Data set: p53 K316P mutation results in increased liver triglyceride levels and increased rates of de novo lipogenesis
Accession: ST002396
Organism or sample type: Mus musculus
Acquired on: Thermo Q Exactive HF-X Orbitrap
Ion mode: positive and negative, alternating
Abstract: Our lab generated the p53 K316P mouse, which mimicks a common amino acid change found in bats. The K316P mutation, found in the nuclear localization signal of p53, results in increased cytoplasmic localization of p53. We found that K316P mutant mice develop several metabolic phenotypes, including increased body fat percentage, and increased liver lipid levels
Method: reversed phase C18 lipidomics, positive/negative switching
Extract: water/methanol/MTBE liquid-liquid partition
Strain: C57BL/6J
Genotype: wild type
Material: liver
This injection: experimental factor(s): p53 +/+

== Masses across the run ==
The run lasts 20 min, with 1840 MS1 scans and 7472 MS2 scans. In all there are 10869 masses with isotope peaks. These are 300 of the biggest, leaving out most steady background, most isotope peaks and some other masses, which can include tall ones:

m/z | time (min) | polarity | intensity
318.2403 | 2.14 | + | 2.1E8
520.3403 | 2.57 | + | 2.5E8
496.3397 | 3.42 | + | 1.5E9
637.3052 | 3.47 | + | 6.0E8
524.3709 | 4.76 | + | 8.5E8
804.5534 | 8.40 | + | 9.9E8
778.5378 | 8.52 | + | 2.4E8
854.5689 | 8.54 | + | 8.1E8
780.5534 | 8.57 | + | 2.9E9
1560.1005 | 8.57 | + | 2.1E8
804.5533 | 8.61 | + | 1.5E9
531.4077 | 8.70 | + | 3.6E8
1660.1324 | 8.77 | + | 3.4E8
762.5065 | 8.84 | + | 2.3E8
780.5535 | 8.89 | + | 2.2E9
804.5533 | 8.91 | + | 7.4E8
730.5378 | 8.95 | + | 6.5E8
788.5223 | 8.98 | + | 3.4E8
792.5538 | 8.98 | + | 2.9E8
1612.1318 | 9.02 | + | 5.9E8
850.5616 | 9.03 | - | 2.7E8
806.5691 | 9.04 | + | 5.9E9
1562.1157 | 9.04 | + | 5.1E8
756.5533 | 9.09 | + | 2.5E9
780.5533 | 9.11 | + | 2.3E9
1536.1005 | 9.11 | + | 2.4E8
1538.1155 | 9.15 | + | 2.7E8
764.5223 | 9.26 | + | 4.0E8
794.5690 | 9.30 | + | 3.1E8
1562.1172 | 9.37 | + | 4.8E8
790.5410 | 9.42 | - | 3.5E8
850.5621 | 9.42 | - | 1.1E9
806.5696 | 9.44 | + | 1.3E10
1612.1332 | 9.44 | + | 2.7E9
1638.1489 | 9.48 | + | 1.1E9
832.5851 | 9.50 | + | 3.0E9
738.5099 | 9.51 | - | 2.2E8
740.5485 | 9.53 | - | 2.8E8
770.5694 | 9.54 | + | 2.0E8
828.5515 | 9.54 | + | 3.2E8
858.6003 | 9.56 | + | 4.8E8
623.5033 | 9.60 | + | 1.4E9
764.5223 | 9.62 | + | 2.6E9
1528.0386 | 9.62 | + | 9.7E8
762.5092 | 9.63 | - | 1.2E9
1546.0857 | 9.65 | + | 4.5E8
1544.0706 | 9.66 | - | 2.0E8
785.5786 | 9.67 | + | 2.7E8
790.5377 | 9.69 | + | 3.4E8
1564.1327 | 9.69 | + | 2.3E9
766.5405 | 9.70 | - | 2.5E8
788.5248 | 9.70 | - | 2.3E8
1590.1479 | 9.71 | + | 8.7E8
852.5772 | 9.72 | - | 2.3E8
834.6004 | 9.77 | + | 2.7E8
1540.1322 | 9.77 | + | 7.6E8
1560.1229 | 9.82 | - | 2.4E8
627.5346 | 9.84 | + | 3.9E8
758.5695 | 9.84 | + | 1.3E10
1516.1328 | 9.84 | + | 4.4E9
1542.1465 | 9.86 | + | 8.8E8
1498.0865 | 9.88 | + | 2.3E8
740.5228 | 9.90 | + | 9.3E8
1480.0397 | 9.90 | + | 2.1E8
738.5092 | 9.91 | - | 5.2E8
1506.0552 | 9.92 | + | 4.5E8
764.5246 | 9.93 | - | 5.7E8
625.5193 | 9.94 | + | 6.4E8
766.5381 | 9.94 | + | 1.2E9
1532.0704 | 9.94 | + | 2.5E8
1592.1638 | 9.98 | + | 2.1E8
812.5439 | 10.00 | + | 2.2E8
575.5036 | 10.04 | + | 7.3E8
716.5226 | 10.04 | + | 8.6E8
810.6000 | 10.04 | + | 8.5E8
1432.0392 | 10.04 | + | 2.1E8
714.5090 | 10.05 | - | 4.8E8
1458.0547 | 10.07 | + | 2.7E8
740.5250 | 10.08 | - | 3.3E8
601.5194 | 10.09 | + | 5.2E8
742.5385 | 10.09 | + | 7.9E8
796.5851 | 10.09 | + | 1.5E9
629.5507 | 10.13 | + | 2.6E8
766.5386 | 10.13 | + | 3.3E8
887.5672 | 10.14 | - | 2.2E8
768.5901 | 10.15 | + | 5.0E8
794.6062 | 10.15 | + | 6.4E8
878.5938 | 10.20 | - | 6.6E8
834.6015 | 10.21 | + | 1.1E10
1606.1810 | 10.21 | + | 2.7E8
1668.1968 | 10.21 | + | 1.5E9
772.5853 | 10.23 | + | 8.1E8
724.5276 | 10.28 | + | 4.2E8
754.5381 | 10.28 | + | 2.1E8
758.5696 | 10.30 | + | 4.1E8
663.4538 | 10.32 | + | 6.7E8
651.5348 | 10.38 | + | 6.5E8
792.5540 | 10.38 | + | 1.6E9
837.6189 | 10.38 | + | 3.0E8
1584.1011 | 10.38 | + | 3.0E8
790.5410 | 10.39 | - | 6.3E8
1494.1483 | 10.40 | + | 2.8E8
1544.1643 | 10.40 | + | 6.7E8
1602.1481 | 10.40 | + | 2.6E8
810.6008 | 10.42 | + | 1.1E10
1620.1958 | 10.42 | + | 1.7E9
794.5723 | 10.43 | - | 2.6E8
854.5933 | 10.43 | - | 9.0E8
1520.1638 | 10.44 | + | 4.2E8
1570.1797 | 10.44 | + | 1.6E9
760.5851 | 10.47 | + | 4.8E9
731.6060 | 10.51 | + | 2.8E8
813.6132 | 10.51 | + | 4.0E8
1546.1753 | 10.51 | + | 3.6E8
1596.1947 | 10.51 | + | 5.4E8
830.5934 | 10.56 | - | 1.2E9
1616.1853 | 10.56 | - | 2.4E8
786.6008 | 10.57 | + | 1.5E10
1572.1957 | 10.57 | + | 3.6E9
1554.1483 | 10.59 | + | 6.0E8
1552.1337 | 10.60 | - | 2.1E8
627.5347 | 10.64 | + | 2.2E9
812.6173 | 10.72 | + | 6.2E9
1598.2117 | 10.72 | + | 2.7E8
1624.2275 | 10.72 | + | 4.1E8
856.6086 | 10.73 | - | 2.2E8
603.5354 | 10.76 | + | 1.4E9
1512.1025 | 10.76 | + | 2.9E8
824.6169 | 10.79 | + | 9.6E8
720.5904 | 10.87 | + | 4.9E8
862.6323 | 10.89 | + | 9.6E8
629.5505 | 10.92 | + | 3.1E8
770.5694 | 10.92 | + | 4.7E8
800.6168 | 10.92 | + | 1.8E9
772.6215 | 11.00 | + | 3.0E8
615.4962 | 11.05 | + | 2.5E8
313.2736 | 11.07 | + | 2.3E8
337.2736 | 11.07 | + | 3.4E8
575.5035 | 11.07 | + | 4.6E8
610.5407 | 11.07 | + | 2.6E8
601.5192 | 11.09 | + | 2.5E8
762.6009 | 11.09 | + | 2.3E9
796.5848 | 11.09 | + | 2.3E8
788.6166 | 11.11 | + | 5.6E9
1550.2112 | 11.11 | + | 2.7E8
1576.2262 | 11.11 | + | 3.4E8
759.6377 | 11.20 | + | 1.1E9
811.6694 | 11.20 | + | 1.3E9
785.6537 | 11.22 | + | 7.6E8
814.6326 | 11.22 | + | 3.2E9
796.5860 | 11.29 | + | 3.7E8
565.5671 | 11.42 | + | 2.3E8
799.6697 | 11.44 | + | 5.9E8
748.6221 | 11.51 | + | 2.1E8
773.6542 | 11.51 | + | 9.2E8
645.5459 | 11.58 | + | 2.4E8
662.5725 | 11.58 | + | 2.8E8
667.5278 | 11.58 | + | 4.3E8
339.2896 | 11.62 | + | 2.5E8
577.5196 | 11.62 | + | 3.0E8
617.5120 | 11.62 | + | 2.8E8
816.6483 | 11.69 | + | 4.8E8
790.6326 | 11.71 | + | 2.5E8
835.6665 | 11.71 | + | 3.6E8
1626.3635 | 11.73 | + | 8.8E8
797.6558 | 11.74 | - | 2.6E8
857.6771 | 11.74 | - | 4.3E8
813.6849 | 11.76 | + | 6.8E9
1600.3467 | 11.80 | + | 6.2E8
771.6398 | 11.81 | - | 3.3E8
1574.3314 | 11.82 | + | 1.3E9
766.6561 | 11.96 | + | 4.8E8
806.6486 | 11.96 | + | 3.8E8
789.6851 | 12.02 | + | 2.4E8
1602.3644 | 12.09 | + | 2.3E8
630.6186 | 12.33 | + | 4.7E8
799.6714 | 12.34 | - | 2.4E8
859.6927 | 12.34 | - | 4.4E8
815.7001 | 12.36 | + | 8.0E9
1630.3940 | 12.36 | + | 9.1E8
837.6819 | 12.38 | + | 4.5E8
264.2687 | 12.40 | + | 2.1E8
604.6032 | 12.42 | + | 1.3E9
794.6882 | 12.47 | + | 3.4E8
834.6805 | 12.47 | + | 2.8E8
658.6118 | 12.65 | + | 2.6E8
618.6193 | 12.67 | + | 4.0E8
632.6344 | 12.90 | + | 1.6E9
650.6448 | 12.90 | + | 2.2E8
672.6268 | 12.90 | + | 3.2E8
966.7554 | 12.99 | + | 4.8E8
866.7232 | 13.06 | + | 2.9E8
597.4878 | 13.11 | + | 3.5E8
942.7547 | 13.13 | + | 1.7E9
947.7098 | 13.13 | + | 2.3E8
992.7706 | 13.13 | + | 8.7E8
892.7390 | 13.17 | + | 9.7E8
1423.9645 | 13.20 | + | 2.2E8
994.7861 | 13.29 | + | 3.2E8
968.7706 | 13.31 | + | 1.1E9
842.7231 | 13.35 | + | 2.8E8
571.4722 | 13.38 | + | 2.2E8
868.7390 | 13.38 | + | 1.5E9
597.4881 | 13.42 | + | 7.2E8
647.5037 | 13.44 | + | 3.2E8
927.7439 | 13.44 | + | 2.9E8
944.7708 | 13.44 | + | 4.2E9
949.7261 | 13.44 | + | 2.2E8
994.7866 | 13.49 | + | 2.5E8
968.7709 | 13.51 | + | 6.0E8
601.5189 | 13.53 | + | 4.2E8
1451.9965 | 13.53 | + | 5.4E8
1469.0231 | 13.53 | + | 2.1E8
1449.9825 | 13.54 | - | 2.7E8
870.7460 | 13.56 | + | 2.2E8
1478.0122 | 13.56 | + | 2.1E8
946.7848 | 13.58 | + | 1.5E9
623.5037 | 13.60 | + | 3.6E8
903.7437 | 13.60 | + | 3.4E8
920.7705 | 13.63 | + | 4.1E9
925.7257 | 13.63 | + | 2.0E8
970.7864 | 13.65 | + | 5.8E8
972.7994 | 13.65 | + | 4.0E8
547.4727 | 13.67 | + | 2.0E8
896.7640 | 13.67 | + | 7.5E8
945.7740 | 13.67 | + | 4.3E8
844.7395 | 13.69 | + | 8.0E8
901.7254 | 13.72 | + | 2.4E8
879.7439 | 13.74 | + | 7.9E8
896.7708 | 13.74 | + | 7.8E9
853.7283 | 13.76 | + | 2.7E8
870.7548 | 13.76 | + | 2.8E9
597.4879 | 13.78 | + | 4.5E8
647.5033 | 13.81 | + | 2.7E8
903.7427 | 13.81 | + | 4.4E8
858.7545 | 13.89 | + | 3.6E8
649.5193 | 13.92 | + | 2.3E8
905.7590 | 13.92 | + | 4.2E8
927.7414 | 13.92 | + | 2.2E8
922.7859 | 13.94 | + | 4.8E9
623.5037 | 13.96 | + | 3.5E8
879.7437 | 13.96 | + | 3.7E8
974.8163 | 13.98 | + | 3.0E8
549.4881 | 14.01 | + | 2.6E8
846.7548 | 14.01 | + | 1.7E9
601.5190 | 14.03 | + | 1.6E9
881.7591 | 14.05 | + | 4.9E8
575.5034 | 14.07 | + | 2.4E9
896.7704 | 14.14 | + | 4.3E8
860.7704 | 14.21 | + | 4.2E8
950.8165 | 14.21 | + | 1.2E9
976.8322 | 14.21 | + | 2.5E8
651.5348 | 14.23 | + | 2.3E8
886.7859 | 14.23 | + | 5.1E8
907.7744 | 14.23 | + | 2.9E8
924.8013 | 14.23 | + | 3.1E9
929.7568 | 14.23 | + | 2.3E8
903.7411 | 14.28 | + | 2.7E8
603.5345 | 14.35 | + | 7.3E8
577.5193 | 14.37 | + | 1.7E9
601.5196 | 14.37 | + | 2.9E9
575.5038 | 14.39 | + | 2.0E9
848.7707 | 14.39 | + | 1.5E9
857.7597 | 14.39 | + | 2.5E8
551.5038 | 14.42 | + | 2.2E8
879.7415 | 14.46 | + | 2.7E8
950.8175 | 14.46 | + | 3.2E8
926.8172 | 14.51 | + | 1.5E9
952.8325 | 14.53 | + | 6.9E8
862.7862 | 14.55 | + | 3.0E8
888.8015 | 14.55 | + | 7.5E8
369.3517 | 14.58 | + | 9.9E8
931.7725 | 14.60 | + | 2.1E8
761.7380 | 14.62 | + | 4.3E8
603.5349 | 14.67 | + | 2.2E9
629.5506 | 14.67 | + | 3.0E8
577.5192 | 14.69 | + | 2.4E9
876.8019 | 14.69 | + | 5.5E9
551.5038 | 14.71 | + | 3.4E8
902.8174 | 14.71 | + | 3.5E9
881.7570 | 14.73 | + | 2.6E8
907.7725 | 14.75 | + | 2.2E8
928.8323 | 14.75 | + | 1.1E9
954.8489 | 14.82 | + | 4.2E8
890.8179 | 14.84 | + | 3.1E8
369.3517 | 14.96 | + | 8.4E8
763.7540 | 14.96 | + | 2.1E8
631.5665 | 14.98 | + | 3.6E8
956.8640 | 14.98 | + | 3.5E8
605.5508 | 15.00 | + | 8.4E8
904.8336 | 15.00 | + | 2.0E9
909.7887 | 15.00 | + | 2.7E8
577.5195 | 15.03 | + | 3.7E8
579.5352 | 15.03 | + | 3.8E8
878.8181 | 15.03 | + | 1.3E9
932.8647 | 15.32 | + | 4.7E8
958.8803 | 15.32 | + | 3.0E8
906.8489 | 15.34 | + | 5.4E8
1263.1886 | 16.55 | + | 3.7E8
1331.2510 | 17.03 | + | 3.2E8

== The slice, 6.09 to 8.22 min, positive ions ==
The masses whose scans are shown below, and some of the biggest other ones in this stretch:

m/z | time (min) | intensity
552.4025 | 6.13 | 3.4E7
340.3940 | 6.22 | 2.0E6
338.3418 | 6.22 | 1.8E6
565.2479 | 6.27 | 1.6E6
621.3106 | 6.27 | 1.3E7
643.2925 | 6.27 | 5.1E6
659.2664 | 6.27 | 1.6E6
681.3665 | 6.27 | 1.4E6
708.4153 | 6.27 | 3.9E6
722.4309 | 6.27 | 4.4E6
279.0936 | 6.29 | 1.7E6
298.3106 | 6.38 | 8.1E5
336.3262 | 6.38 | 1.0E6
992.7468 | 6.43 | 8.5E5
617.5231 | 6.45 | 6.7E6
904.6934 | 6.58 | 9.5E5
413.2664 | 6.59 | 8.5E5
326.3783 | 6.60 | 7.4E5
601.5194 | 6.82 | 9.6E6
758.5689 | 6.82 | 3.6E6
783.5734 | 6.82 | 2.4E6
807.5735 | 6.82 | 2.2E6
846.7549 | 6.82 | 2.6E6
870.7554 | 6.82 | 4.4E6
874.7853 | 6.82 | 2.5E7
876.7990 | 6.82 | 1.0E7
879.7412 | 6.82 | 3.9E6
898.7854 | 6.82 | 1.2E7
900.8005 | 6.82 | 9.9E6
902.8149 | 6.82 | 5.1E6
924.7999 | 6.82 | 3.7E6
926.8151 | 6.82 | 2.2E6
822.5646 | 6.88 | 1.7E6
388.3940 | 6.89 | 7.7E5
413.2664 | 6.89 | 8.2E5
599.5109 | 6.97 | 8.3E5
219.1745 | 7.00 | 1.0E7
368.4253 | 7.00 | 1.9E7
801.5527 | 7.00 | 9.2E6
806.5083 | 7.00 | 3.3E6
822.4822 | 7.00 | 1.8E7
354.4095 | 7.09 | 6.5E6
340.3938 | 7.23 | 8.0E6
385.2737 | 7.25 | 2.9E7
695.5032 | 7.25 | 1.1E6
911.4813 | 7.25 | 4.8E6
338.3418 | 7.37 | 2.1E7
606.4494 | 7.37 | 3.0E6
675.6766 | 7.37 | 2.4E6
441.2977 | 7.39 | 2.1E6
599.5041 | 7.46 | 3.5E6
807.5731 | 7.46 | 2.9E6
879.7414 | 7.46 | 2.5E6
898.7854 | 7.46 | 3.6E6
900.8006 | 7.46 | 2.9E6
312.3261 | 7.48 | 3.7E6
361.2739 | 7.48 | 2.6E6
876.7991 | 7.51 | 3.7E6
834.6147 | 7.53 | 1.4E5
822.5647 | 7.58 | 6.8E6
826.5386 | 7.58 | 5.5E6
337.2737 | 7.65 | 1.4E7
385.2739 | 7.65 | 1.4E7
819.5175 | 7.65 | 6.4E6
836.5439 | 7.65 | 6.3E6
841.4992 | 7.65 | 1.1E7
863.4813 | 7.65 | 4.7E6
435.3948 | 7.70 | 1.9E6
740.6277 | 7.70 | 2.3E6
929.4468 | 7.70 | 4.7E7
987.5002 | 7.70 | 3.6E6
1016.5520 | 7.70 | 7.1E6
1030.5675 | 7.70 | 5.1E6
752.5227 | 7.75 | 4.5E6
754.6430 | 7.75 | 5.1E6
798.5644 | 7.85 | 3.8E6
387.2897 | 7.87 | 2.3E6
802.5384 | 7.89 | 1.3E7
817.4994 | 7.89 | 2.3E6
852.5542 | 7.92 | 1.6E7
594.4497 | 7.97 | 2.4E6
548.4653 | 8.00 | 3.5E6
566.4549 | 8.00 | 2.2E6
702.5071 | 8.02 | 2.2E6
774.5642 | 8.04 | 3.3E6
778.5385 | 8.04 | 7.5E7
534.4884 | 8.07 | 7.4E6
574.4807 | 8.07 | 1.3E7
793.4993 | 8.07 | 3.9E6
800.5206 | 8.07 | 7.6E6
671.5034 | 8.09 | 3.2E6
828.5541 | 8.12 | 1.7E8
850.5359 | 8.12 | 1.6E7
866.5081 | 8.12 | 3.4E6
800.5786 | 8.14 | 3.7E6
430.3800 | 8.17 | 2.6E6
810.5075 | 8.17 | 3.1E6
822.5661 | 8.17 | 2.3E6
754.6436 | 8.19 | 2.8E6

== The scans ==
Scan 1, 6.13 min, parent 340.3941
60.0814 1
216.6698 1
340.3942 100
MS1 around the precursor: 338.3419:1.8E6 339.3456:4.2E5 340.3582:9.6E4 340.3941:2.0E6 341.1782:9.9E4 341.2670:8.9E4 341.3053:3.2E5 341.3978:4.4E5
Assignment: Tentative composition C23H50N+. A better scan would help confirm this.

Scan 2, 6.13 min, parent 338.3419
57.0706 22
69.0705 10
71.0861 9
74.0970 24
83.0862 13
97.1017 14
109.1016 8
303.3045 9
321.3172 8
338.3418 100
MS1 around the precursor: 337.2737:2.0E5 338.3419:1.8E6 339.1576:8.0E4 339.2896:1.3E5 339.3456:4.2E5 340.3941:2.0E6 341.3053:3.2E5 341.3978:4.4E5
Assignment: Likely formula C22H43NO ([M+H]+, ion C22H44NO+). (p = 0.80).
Annotated peaks: 57.0706: C4H9+ | 69.0705: C5H9+ | 71.0861: C5H11+ | 74.0970: C4H12N+ | 83.0862: C6H11+ | 97.1017: C7H13+ | 109.1016: C8H13+ | 321.3172: C22H41O+ (loss of NH3) | 338.3418: C22H44NO+ precursor

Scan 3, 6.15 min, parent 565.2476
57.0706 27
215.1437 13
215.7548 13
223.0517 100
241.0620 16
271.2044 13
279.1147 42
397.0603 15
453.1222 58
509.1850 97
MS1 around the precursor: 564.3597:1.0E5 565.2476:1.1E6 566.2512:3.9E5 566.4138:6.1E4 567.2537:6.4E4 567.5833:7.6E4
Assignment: Tentative composition C29H43O7P2+. (p = 0.58).
Annotated peaks: 57.0706: C4H9+ | 215.1437: C15H19O+ | 223.0517: C11H12O3P+ | 279.1147: C15H20O3P+ | 397.0603: C17H19O7P2+

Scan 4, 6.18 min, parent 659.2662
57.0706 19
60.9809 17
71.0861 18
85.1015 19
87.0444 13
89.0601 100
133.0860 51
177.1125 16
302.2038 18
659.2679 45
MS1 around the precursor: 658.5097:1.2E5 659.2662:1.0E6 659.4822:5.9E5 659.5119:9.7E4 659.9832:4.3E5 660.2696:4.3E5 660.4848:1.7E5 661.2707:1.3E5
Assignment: Likely formula C33H50O7P2 ([M+K]+, ion C33H50KO7P2+). This ion alone may not settle the call. (p = 0.89).
Annotated peaks: 57.0706: C4H9+ | 71.0861: C5H11+ | 85.1015: C6H13+ | 87.0444: C4H7O2+ | 302.2038: C23H26+• | 659.2679: C33H50KO7P2+ precursor

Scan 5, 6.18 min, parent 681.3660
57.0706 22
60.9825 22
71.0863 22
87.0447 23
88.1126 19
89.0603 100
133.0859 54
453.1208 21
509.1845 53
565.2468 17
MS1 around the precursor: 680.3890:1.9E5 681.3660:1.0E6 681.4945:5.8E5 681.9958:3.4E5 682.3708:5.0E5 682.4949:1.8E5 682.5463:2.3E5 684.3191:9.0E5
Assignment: Low-mass fragments fit 89.0603 C4H9O2+, 88.1126 C5H14N+, 87.0447 C4H7O2+, 71.0863 C5H11+, 57.0706 C4H9+. Possible markers: 89.0603 (polyethylene glycol unit).

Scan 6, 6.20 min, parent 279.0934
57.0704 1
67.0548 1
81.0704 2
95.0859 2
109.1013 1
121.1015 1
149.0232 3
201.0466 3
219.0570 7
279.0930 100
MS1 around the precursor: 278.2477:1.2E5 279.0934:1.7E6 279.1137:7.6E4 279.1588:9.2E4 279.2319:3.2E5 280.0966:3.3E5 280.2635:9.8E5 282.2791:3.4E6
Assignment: Tentative composition C18H16OP+.

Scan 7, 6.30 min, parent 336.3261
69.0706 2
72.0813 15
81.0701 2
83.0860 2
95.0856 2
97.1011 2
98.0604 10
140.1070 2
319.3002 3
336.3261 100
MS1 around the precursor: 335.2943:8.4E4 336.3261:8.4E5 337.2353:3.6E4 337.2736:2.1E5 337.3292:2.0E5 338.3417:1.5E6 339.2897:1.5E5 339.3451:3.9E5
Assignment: Tentative composition C22H42NO+. This spectrum alone may not be enough to confirm it. (p = 0.84).
Annotated peaks: 69.0706: C5H9+ | 72.0813: C4H10N+ | 81.0701: C6H9+ | 83.0860: C6H11+ | 95.0856: C7H11+ | 97.1011: C7H13+ | 98.0604: C5H8NO+ | 140.1070: C8H14NO+ | 319.3002: C22H39O+ (loss of NH3) | 336.3261: C22H42NO+ precursor

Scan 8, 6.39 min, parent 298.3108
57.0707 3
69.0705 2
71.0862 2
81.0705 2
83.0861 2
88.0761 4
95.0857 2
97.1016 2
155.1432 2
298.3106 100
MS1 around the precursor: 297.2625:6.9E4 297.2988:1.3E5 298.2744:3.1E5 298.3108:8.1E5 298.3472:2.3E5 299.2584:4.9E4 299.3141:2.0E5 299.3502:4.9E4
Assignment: [M+H]+ of C19H39NO; a weak lead is nonadecanamide, CCCCCCCCCCCCCCCCCCC(N)=O or something close to it. (p = 0.50).
Annotated peaks: 57.0707: C4H9+ | 69.0705: C5H9+ | 71.0862: C5H11+ | 81.0705: C6H9+ | 83.0861: C6H11+ | 88.0761: C4H10NO+ | 95.0857: C7H11+ | 97.1016: C7H13+ | 155.1432: C10H19O+ | 298.3106: C19H40NO+ precursor

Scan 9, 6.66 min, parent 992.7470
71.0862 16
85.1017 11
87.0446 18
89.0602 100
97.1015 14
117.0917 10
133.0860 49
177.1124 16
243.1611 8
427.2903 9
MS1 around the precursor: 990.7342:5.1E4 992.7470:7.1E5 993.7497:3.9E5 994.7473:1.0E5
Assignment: [M+NH4]+ of C50H102O17; a weak lead is CCCCCCCCCCCCCCCCCCOCCOCCOCCOCCOCCOCCOCCOCCOCCOCCOCCOCCOCCOCCOCCOCCO or something close to it. (p = 0.50).
Annotated peaks: 71.0862: C5H11+ | 85.1017: C6H13+ | 87.0446: C4H7O2+ | 89.0602: C4H9O2+ | 97.1015: C7H13+ | 117.0917: C6H13O2+ | 133.0860: C6H13O3+ | 177.1124: C8H17O4+ | 427.2903: C20H43O9+

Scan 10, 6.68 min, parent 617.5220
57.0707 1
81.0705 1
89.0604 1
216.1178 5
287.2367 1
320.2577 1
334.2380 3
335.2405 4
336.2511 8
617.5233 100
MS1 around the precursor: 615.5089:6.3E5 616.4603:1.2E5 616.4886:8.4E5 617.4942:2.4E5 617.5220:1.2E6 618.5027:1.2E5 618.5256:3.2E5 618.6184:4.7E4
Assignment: Low-mass fragments fit 89.0604 C4H9O2+, 81.0705 C6H9+, 57.0707 C4H9+. Possible markers: 89.0604 (polyethylene glycol unit).

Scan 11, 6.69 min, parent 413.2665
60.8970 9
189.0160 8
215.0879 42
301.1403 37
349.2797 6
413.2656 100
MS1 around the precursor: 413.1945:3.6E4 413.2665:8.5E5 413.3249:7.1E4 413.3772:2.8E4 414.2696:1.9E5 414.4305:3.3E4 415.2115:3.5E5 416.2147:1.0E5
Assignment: Tentative composition C24H38NaO4+.

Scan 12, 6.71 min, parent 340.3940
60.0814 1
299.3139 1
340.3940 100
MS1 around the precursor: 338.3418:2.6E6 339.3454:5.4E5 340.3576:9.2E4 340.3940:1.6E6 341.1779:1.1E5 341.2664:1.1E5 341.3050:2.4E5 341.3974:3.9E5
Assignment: The ion is C23H50N+. A better scan would help confirm this. (p = 0.92).
Annotated peaks: 60.0814: C3H10N+ | 340.3940: C23H50N+ precursor

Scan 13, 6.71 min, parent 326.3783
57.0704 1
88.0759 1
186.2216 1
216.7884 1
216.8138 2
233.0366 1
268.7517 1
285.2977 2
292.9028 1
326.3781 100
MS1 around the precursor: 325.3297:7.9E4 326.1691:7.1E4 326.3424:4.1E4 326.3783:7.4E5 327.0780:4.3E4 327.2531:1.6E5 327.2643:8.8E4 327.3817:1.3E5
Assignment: Tentative composition C22H48N+.

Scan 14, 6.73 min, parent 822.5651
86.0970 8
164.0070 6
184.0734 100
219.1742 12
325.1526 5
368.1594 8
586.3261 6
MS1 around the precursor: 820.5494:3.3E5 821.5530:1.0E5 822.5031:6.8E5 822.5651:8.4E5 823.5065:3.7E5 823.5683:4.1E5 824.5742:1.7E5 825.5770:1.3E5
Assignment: Tentative composition C46H81NO9P+. (p = 0.62).
Annotated peaks: 86.0970: C5H12N+ | 184.0734: C5H15NO4P+ | 219.1742: C15H23O+

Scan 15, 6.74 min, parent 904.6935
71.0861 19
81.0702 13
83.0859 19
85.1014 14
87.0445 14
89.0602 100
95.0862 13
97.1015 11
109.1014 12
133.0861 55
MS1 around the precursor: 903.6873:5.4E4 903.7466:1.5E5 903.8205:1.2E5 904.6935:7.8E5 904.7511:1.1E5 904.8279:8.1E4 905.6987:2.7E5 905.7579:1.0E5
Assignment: Likely formula C46H94O15 ([M+NH4]+, ion C46H98NO15+). (p = 0.88).
Structure candidates for C46H94O15 [M+NH4]+, most likely first: 0.49 CCCCCCCCCCCCCCCCCCOCCOCCOCCOCCOCCOCCOCCOCCOCCOCCOCCOCCOCCOCCO | 0.51 not listed
Annotated peaks: 71.0861: C5H11+ | 81.0702: C6H9+ | 83.0859: C6H11+ | 85.1014: C6H13+ | 87.0445: C4H7O2+ | 89.0602: C4H9O2+ | 95.0862: C7H11+ | 97.1015: C7H13+ | 109.1014: C8H13+ | 133.0861: C6H13O3+

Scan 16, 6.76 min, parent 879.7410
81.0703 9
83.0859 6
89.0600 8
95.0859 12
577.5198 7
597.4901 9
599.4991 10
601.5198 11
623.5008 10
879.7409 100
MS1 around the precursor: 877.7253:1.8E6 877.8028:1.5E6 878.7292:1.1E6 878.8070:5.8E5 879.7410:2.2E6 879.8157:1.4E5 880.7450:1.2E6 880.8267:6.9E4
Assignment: Likely formula C55H100O6 ([M+Na]+, ion C55H100NaO6+). (p = 0.93).
Annotated peaks: 81.0703: C6H9+ | 83.0859: C6H11+ | 95.0859: C7H11+ | 597.4901: C39H65O4+ | 879.7409: C55H100NaO6+ precursor

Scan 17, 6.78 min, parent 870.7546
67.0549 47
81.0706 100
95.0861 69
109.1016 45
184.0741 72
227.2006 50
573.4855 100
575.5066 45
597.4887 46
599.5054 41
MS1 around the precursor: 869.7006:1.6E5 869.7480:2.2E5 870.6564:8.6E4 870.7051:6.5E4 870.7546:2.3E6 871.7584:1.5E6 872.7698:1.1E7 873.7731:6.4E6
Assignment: Low-mass fragments fit 109.1016 C8H13+, 95.0861 C7H11+, 81.0706 C6H9+, 67.0549 C5H7+.

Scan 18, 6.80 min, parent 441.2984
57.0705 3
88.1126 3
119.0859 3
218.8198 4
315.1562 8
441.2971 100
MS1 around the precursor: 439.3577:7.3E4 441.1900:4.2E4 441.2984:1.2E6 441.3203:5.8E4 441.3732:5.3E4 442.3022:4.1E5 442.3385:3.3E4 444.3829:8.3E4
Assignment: Tentative composition C26H42NaO4+. A better scan would help confirm this.

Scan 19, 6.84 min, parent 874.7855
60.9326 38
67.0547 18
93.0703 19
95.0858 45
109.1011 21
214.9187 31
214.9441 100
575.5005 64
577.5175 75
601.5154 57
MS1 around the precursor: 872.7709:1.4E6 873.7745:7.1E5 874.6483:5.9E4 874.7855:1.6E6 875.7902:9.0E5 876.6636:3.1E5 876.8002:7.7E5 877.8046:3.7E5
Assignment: The ion is C55H104NO6+.

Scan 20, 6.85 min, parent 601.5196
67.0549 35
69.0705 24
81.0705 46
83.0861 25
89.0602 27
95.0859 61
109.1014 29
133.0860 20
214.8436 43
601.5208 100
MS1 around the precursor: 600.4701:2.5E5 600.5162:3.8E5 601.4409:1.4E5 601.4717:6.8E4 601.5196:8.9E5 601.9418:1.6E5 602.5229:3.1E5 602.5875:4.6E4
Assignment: Tentative composition C39H69O4+.
Annotated peaks: 67.0549: C5H7+ | 69.0705: C5H9+ | 81.0705: C6H9+ | 83.0861: C6H11+ | 95.0859: C7H11+ | 109.1014: C8H13+ | 601.5208: C39H69O4+ precursor

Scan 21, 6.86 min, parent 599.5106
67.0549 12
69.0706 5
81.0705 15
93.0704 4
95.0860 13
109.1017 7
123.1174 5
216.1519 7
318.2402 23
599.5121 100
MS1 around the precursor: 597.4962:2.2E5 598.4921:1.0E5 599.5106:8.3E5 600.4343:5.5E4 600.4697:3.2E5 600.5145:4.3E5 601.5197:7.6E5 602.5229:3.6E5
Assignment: Low-mass fragments fit 123.1174 C9H15+, 109.1017 C8H13+, 95.0860 C7H11+, 93.0704 C7H9+, 81.0705 C6H9+, 69.0706 C5H9+, 67.0549 C5H7+. Tentative formulas, best first: C33H67N4O5+, score 0.13.

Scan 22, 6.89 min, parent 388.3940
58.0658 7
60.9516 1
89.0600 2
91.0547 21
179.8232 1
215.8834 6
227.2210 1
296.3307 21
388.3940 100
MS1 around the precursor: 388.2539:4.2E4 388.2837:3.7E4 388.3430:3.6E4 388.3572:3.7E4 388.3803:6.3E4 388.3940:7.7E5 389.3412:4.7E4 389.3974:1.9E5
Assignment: Low-mass fragments fit 91.0547 C7H7+, 89.0600 C4H9O2+, 58.0658 C3H8N+. Possible markers: 91.0547 (benzyl or tropylium).

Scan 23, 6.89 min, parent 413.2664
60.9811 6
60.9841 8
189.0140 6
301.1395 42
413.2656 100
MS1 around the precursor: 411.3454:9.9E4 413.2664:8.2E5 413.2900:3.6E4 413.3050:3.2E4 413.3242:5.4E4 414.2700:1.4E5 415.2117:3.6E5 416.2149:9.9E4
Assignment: Tentative composition C24H38NaO4+.

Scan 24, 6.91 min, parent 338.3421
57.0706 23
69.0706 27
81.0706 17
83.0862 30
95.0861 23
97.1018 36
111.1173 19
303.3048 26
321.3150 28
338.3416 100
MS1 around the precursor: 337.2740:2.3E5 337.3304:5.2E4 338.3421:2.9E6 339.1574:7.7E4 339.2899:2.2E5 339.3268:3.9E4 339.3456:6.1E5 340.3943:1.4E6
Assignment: Likely formula C22H43NO ([M+H]+, ion C22H44NO+). (p = 0.96).
Annotated peaks: 57.0706: C4H9+ | 69.0706: C5H9+ | 81.0706: C6H9+ | 83.0862: C6H11+ | 95.0861: C7H11+ | 97.1018: C7H13+ | 111.1173: C8H15+ | 303.3048: C22H39+ (loss of H2O + NH3) | 338.3416: C22H44NO+ precursor

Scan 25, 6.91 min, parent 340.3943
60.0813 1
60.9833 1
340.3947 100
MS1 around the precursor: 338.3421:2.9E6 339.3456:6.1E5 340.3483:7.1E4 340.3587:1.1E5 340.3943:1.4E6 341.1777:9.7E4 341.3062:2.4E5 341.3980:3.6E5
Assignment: Tentative composition C23H50N+. (p = 0.52).
Annotated peaks: 60.0813: C3H10N+ | 340.3947: C23H50N+ precursor

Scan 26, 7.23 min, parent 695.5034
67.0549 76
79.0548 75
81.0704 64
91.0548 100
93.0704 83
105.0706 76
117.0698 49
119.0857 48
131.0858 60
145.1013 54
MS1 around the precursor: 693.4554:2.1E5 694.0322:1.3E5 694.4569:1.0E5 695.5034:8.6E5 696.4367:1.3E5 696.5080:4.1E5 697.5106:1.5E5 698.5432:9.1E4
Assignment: Tentative formulas, best first: C47H67O4+, score 0.67. Top candidate: [M+H]+ of C47H66O4. Under C47H67O4+: fragment formulas: 145.1013 C11H13+, 131.0858 C10H11+, 119.0857 C9H11+, 117.0698 C9H9+, 105.0706 C8H9+, 93.0704 C7H9+, 91.0548 C7H7+, 81.0704 C6H9+, 79.0548 C6H7+, 67.0549 C5H7+.

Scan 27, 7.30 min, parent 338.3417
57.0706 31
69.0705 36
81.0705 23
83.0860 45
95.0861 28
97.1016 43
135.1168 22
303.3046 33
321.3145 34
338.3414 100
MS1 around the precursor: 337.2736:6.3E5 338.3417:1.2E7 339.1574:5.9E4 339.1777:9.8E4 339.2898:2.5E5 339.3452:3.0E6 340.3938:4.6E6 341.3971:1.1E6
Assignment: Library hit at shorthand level: FA 22:1 amide | C22H43NO | [M+H]+. Double-bond position and branching are not determined.
Annotated peaks: 57.0706: C4H9+ | 69.0705: C5H9+ | 81.0705: C6H9+ | 83.0860: C6H11+ | 95.0861: C7H11+ | 97.1016: C7H13+ | 135.1168: C10H15+ | 303.3046: C22H39+ (loss of H2O + NH3) | 338.3414: C22H44NO+ precursor

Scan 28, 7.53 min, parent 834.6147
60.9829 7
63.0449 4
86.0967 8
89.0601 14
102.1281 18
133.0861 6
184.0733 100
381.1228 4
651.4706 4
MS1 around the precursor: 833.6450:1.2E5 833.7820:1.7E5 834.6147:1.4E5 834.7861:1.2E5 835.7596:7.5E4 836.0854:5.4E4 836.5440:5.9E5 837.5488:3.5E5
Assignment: Low-mass fragments fit 133.0861 C6H13O3+, 102.1281 C6H16N+, 89.0601 C4H9O2+, 86.0967 C5H12N+.

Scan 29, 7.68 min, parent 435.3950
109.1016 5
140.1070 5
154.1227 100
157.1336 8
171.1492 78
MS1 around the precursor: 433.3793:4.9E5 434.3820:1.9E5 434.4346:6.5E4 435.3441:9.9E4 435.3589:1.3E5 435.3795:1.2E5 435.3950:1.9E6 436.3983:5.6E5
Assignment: The ion is C27H51N2O2+. (p = 1.00).
Annotated peaks: 109.1016: C8H13+ | 140.1070: C8H14NO+ | 154.1227: C9H16NO+ | 157.1336: C8H17N2O+ | 171.1492: C9H19N2O+

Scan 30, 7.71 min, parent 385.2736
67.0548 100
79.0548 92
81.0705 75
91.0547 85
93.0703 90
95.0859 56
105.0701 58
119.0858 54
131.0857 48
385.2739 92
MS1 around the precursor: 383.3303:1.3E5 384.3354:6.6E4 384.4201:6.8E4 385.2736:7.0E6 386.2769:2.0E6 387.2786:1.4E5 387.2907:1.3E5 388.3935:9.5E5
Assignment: The ion is C25H37O3+. Possibly formed in the source. (p = 0.99).
Annotated peaks: 67.0548: C5H7+ | 79.0548: C6H7+ | 81.0705: C6H9+ | 91.0547: C7H7+ | 93.0703: C7H9+ | 95.0859: C7H11+ | 105.0701: C8H9+ | 119.0858: C9H11+ | 131.0857: C10H11+ | 385.2739: C25H37O3+ precursor

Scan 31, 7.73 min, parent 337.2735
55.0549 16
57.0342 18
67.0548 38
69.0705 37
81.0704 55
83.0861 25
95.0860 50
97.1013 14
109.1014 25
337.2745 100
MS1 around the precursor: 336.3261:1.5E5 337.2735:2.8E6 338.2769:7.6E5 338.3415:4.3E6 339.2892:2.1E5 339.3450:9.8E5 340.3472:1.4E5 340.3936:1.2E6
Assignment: The ion is C21H37O3+. (p = 1.00).
Annotated peaks: 55.0549: C4H7+ | 57.0342: C3H5O+ | 67.0548: C5H7+ | 69.0705: C5H9+ | 81.0704: C6H9+ | 83.0861: C6H11+ | 95.0860: C7H11+ | 97.1013: C7H13+ | 109.1014: C8H13+ | 337.2745: C21H37O3+ precursor

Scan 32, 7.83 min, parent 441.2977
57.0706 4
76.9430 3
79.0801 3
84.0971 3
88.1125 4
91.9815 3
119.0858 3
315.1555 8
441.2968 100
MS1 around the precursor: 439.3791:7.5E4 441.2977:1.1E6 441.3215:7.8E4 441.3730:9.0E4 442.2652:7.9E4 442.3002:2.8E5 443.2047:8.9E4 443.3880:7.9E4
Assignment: Tentative composition C26H42NaO4+.

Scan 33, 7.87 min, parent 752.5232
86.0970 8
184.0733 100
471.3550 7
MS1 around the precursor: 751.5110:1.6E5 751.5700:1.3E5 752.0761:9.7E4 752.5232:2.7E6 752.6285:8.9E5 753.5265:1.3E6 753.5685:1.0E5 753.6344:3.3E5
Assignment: phosphatidylcholine; PC 34:5; C42H74NO8P; [M+H]+. Only the total of carbons and double bonds is known.
Annotated peaks: 86.0970: C5H12N+ | 184.0733: C5H15NO4P+

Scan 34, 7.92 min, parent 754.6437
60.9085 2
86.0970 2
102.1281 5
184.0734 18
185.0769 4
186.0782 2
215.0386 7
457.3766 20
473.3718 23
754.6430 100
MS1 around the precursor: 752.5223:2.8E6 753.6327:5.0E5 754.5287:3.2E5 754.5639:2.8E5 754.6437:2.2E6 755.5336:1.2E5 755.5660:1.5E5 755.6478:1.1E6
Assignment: Low-mass fragments fit 102.1281 C6H16N+, 86.0970 C5H12N+.

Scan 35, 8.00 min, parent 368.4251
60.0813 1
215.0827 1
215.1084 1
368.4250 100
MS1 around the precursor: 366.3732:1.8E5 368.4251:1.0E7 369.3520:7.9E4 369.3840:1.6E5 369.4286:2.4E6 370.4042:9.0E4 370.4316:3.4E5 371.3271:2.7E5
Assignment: Tentative composition C25H54N+.

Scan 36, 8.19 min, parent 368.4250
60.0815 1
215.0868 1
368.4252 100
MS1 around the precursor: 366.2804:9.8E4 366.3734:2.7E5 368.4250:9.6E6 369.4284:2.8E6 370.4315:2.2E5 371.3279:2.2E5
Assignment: Tentative composition C25H54N+.

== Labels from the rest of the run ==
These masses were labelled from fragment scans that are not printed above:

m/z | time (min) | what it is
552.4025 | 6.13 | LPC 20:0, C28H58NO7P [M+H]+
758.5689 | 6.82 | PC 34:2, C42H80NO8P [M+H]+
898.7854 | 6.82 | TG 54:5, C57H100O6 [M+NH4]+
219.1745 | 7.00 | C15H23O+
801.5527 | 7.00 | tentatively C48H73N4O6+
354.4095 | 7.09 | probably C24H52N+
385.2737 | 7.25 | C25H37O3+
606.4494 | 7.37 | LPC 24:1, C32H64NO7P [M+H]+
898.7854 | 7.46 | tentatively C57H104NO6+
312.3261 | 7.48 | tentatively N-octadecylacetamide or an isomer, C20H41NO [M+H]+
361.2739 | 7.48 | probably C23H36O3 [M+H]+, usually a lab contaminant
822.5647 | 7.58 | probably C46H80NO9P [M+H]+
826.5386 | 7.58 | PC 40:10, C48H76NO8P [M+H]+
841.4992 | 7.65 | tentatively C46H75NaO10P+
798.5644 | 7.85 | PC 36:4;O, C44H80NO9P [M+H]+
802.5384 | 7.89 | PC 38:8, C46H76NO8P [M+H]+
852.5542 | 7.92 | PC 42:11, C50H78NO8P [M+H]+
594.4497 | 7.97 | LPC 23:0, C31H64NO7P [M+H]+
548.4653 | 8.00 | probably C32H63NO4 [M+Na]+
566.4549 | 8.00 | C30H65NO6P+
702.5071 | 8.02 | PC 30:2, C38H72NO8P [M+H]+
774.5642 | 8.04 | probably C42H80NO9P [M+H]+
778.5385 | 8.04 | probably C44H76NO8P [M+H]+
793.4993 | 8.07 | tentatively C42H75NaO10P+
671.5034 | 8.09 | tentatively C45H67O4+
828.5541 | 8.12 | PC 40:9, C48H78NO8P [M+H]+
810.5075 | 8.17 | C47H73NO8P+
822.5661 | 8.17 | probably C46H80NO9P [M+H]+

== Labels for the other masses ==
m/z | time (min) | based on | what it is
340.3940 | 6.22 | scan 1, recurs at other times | tentatively C23H50N+ (perhaps background, or a peak's tail)
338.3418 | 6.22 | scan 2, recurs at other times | probably C22H43NO [M+H]+ (perhaps background, or a peak's tail)
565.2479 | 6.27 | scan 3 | tentatively C29H43O7P2+
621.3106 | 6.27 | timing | probably [M+H]+ of the molecule that gives 659.2664 (C33H50O7P2)
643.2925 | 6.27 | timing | probably [M+Na]+ of the molecule that gives 659.2664 (C33H50O7P2)
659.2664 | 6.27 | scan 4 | probably C33H50O7P2 [M+K]+
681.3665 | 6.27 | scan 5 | unknown
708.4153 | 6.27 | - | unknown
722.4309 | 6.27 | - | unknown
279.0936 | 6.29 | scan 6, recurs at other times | tentatively C18H16OP+ (perhaps background, or a peak's tail)
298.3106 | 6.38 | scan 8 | tentatively nonadecanamide or an isomer, C19H39NO [M+H]+
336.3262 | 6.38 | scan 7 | tentatively C22H42NO+
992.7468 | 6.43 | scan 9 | tentatively CCCCCCCCCCCCCCCCCCOCCOCCOCCOCCOCCOCCOCCOCCOCCOCCOCCOCCOCCOCCOCCOCCO or an isomer, C50H102O17 [M+NH4]+, usually a lab contaminant
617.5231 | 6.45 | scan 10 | unknown
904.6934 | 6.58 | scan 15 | probably C46H94O15 [M+NH4]+
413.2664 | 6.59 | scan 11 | tentatively C24H38NaO4+
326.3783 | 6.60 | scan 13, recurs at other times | tentatively C22H48N+ (perhaps background, or a peak's tail)
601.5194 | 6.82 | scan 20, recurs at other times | tentatively C39H69O4+ (perhaps background, or a peak's tail)
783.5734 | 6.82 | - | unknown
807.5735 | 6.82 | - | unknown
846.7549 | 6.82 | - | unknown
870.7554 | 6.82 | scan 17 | unknown
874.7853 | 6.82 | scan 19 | probably C55H104NO6+
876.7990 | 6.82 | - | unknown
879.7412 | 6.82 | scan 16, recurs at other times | probably C55H100O6 [M+Na]+ (perhaps background, or a peak's tail)
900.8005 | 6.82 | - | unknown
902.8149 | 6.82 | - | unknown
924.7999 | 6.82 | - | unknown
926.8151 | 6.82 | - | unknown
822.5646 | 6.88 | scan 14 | tentatively C46H81NO9P+
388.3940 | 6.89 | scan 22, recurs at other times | unknown (perhaps background, or a peak's tail)
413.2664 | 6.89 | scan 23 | tentatively C24H38NaO4+
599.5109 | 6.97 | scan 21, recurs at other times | unknown (perhaps background, or a peak's tail)
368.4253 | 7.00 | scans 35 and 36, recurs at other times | tentatively C25H54N+ (perhaps background, or a peak's tail)
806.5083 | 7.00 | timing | probably [M+Na]+ of the molecule that gives 801.5527 (tentatively C48H69N3O6)
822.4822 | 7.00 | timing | probably [M+K]+ of the molecule that gives 801.5527 (tentatively C48H69N3O6)
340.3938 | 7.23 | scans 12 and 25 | probably C23H50N+
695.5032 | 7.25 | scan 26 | unknown
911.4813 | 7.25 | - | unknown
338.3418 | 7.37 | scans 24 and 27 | putatively FA 22:1 amide, C22H43NO [M+H]+, usually a lab contaminant
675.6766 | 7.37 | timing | probably [2M+H]+ of the molecule that gives 338.3418 (putatively FA 22:1 amide), usually a lab contaminant
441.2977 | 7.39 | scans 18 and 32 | tentatively C26H42NaO4+
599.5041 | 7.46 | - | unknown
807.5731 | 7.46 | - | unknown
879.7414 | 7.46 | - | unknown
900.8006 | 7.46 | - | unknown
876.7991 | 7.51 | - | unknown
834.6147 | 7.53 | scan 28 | unknown
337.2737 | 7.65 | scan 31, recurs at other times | C21H37O3+ (perhaps background, or a peak's tail)
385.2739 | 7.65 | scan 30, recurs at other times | C25H37O3+ (perhaps background, or a peak's tail)
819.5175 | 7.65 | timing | probably [M+H]+ of the molecule that gives 841.4992 (tentatively C46H75O10P)
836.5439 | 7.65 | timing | probably [M+NH4]+ of the molecule that gives 841.4992 (tentatively C46H75O10P)
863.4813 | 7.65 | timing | probably [M+2Na-H]+ of the molecule that gives 841.4992 (tentatively C46H75O10P)
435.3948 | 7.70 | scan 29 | C27H51N2O2+
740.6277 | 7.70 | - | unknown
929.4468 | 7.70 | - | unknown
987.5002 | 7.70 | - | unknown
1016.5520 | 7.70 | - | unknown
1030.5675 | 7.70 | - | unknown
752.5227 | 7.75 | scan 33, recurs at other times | PC 34:5, C42H74NO8P [M+H]+ (perhaps background, or a peak's tail)
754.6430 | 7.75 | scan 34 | unknown
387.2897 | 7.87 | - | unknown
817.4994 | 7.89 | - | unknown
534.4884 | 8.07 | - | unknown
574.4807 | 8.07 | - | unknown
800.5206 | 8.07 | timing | probably [M+Na]+ of the molecule that gives 778.5385 (C44H76NO8P)
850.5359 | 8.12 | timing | probably [M+Na]+ of the molecule that gives 828.5541 (PC 40:9)
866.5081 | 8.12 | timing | probably [M+K]+ of the molecule that gives 828.5541 (PC 40:9)
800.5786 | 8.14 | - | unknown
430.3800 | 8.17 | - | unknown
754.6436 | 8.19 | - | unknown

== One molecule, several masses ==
- At 6.27 min, 3 masses probably come from one molecule, C33H50O7P2: 659.2664 [M+K]+, 621.3106 [M+H]+ and 643.2925 [M+Na]+.
- At 7.00 min, 3 masses probably come from one molecule, C48H69N3O6: 801.5527 [M+NH4]+, 806.5083 [M+Na]+ and 822.4822 [M+K]+.
- At 7.37 min, 2 masses probably come from one molecule, putatively FA 22:1 amide (C22H43NO), usually a lab contaminant: 338.3418 [M+H]+ and 675.6766 [2M+H]+.
- At 7.65 min, 4 masses probably come from one molecule, C46H75O10P: 841.4992 [M+Na]+, 819.5175 [M+H]+, 836.5439 [M+NH4]+ and 863.4813 [M+2Na-H]+.
- At 8.04 min, 2 masses probably come from one molecule, C44H76NO8P: 778.5385 [M+H]+ and 800.5206 [M+Na]+.
- At 8.12 min, 3 masses probably come from one molecule, PC 40:9 (C48H78NO8P): 828.5541 [M+H]+, 850.5359 [M+Na]+ and 866.5081 [M+K]+.